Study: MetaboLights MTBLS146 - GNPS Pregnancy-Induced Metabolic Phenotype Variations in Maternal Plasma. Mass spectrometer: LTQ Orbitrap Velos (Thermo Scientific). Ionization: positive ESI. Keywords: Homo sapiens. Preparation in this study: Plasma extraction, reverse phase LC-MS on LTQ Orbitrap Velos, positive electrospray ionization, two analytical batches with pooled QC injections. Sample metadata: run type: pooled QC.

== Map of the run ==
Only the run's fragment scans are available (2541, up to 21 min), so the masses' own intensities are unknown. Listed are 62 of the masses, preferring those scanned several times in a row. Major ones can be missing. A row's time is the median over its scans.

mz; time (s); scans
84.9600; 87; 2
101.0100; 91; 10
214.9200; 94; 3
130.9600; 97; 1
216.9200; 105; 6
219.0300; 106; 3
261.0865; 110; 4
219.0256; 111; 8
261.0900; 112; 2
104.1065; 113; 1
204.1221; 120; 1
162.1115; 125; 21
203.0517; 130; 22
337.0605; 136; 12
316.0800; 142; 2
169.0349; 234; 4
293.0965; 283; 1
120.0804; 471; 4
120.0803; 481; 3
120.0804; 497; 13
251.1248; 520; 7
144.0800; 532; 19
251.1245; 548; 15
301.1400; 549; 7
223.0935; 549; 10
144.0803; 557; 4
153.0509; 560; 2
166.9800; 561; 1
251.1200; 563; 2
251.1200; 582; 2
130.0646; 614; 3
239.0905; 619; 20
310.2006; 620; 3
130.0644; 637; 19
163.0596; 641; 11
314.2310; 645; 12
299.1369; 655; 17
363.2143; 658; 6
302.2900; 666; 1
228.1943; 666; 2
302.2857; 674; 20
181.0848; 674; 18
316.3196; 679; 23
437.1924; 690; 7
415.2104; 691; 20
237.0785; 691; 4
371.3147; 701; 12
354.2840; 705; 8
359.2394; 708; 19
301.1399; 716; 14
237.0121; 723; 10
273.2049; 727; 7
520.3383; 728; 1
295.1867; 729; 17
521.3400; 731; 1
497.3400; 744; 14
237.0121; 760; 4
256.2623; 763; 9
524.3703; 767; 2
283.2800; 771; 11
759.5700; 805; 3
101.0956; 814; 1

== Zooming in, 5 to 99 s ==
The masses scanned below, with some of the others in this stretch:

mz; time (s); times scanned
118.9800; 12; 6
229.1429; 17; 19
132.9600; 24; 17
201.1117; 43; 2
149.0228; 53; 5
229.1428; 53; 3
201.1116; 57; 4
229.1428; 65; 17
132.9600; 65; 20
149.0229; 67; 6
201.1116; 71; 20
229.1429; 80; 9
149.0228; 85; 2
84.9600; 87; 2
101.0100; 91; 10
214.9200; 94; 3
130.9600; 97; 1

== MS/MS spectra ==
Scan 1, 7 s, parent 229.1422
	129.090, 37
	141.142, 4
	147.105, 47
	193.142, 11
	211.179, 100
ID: Best ion formula, uncertain: C12H21O4+. A better scan would help confirm this. Much of the strong signal is not assigned to this ion.

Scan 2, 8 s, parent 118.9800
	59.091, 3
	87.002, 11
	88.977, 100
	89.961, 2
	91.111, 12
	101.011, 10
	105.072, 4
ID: Reads as inorganic or metal-containing ion. A better scan would help confirm this.

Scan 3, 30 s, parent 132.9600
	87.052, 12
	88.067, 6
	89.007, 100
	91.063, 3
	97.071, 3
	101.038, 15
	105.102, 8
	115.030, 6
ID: Reads as inorganic or metal-containing ion. A better scan would help confirm this.

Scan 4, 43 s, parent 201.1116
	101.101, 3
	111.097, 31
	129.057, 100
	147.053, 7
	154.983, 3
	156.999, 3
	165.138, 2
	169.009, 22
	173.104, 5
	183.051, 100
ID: Best ion formula, uncertain: C10H17O4+. A better scan would help confirm this. Much of the strong signal is not assigned to this ion.

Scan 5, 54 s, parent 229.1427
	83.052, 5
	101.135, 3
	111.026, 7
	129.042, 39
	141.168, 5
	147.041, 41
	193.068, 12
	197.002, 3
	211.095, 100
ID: Best ion formula, uncertain: C12H21O4+. A better scan would help confirm this. Much of the strong signal is not assigned to this ion.

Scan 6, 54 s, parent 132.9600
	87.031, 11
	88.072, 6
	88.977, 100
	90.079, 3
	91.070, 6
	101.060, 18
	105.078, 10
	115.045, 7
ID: Reads as inorganic or metal-containing ion. A better scan would help confirm this.

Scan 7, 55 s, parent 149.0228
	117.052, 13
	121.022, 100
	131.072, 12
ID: Best ion formula, uncertain: C8H5O3+. A better scan would help confirm this. Much of the strong signal is not assigned to this ion.

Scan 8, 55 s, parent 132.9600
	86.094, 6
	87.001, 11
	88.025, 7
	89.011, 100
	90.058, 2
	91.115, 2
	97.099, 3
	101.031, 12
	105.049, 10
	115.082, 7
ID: Reads as inorganic or metal-containing ion. A better scan would help confirm this.

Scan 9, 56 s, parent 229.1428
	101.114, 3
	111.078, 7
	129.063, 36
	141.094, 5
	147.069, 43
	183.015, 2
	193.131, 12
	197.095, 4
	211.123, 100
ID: Best ion formula, uncertain: C12H21O4+. A better scan would help confirm this. Much of the strong signal is not assigned to this ion.

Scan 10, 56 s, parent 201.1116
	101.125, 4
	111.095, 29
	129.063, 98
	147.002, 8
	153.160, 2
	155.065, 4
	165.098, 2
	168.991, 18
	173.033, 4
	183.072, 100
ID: Best ion formula, uncertain: C10H17O4+. A better scan would help confirm this. Much of the strong signal is not assigned to this ion.

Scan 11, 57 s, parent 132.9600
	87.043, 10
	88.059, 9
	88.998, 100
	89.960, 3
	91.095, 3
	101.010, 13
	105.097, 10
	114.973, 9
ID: Reads as inorganic or metal-containing ion. A better scan would help confirm this.

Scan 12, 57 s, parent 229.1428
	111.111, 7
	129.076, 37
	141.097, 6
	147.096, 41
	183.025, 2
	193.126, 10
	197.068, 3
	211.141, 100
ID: Ion formula C12H21O4+; adduct and structure open. A better scan would help confirm this. Much of the strong signal is not assigned to this ion.

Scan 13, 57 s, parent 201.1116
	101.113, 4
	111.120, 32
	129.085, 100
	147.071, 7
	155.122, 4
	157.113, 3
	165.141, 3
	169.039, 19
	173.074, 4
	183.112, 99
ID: Best ion formula, uncertain: C10H17O4+. A better scan would help confirm this. Much of the strong signal is not assigned to this ion.

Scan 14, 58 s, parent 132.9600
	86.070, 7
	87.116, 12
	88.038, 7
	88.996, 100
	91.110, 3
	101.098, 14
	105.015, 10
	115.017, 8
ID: Reads as inorganic or metal-containing ion. A better scan would help confirm this.

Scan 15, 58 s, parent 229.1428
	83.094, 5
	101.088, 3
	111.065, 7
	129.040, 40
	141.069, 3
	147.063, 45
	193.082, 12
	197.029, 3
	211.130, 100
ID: Best ion formula, uncertain: C12H21O4+. A better scan would help confirm this.

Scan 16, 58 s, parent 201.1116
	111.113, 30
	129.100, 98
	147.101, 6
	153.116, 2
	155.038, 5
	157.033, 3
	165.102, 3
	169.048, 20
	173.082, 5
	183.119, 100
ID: Best ion formula, uncertain: C10H17O4+. A better scan would help confirm this. Much of the strong signal is not assigned to this ion.

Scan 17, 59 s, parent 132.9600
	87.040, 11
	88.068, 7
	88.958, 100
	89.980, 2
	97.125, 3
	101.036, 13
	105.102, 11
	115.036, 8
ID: Reads as inorganic or metal-containing ion. A better scan would help confirm this.

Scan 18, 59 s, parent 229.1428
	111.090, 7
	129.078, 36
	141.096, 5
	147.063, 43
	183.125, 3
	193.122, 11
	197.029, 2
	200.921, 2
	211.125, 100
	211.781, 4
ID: Best ion formula, uncertain: C12H21O4+. A better scan would help confirm this. Much of the strong signal is not assigned to this ion.

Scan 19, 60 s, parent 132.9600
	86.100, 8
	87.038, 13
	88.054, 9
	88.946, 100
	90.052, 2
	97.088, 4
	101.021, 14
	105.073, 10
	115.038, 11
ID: Reads as inorganic or metal-containing ion. A better scan would help confirm this.

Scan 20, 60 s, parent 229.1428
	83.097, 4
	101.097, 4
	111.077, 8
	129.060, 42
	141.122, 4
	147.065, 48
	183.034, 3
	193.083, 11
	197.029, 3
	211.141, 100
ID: Best ion formula, uncertain: C12H21O4+. A better scan would help confirm this. Much of the strong signal is not assigned to this ion.

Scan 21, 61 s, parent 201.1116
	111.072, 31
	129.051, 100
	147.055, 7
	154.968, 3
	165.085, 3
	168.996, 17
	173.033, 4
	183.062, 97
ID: Best ion formula, uncertain: C10H17O4+. A better scan would help confirm this. Much of the strong signal is not assigned to this ion.

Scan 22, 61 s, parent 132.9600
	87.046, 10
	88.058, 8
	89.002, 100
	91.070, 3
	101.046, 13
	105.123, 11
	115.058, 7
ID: Reads as inorganic or metal-containing ion. A better scan would help confirm this.

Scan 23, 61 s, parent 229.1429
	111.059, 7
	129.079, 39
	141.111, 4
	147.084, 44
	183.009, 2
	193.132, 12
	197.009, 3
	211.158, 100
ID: Ion formula C12H21O4+; adduct and structure open. A better scan would help confirm this. Much of the strong signal is not assigned to this ion.

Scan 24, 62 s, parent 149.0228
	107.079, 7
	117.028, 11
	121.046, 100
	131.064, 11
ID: Best ion formula, uncertain: C8H5O3+. A better scan would help confirm this. Much of the strong signal is not assigned to this ion.

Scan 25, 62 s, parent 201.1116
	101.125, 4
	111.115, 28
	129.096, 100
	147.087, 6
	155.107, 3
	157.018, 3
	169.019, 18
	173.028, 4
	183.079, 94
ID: Best ion formula, uncertain: C10H17O4+. A better scan would help confirm this. Much of the strong signal is not assigned to this ion.

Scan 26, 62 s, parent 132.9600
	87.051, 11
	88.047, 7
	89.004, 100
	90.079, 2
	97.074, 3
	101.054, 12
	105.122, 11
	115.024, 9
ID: Reads as inorganic or metal-containing ion. A better scan would help confirm this.

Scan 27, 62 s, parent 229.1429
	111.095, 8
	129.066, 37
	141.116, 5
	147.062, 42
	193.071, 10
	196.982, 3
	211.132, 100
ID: Best ion formula, uncertain: C12H21O4+. A better scan would help confirm this.
Peak assignments: 211.132 C12H19O3+ loss of H2O

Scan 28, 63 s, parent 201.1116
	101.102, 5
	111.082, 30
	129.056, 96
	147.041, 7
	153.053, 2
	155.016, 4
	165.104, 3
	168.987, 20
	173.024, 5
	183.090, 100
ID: Best ion formula, uncertain: C10H17O4+. A better scan would help confirm this.
Peak assignments: 129.056 C6H9O3+ loss of C4H8O; 111.082 C7H11O+ loss of C3H6O3

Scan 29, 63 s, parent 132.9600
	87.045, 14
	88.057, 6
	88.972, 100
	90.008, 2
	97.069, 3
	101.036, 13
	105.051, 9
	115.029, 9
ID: Reads as inorganic or metal-containing ion. A better scan would help confirm this.

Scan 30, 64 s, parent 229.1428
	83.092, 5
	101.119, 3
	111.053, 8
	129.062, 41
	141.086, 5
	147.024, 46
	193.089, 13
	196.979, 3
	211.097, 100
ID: Best ion formula, uncertain: C12H21O4+. A better scan would help confirm this. Much of the strong signal is not assigned to this ion.

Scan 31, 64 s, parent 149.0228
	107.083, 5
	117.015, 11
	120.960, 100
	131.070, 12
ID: Best ion formula, uncertain: C8H5O3+. A better scan would help confirm this. Much of the strong signal is not assigned to this ion.

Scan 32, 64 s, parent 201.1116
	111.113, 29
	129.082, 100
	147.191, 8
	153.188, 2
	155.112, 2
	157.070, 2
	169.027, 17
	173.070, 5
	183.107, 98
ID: Best ion formula, uncertain: C10H17O4+. A better scan would help confirm this. Much of the strong signal is not assigned to this ion.

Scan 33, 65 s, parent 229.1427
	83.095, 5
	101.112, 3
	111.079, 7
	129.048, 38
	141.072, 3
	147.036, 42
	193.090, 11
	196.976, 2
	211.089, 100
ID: Best ion formula, uncertain: C12H21O4+. A better scan would help confirm this. Much of the strong signal is not assigned to this ion.

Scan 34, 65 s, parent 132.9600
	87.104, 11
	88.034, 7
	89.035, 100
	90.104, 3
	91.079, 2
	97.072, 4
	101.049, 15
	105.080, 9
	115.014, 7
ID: Reads as inorganic or metal-containing ion. A better scan would help confirm this.

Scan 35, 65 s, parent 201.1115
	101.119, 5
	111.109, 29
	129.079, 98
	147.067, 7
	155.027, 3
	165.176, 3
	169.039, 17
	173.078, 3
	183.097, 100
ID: Best ion formula, uncertain: C10H17O4+. A better scan would help confirm this. Much of the strong signal is not assigned to this ion.

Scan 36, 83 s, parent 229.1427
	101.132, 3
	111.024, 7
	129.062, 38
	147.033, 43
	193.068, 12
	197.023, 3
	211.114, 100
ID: Best ion formula, uncertain: C12H21O4+. A better scan would help confirm this. Much of the strong signal is not assigned to this ion.

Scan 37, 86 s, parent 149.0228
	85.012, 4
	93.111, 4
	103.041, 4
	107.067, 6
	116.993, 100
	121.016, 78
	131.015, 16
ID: Best ion formula, uncertain: C8H5O3+. A better scan would help confirm this. Much of the strong signal is not assigned to this ion.

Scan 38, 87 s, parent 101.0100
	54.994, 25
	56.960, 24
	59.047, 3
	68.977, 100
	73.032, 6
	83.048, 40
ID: Reads as inorganic or metal-containing ion.

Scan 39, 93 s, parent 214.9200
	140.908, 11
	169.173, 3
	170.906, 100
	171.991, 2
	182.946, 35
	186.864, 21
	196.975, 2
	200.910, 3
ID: Reads as inorganic or metal-containing ion.

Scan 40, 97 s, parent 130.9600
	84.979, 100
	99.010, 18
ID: Reads as inorganic or metal-containing ion. A better scan would help confirm this.

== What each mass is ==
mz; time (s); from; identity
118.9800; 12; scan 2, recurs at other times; probably an inorganic or metal-containing ion (perhaps background, or a peak's tail)
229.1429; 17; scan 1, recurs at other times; tentatively C12H21O4+ (the spectrum may be mixed) (perhaps background, or a peak's tail)
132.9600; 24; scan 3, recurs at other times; probably an inorganic or metal-containing ion (perhaps background, or a peak's tail)
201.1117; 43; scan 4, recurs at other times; tentatively C10H17O4+ (the spectrum may be mixed) (perhaps background, or a peak's tail)
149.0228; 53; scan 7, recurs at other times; tentatively C8H5O3+ (the spectrum may be mixed) (perhaps background, or a peak's tail)
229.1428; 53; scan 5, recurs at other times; tentatively C12H21O4+ (the spectrum may be mixed) (perhaps background, or a peak's tail)
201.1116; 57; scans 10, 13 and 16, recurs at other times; tentatively C10H17O4+ (the spectrum may be mixed) (perhaps background, or a peak's tail)
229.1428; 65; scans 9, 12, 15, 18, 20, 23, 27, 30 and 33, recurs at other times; tentatively C12H21O4+ (the spectrum may be mixed) (perhaps background, or a peak's tail)
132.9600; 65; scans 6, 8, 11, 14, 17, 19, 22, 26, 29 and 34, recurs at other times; probably an inorganic or metal-containing ion (perhaps background, or a peak's tail)
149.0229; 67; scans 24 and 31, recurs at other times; tentatively C8H5O3+ (the spectrum may be mixed) (perhaps background, or a peak's tail)
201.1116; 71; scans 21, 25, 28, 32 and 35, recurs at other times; tentatively C10H17O4+ (the spectrum may be mixed) (perhaps background, or a peak's tail)
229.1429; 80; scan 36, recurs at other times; tentatively C12H21O4+ (the spectrum may be mixed) (perhaps background, or a peak's tail)
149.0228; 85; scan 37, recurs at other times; tentatively C8H5O3+ (the spectrum may be mixed) (perhaps background, or a peak's tail)
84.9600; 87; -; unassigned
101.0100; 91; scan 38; probably an inorganic or metal-containing ion
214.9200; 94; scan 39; probably an inorganic or metal-containing ion
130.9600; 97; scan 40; probably an inorganic or metal-containing ion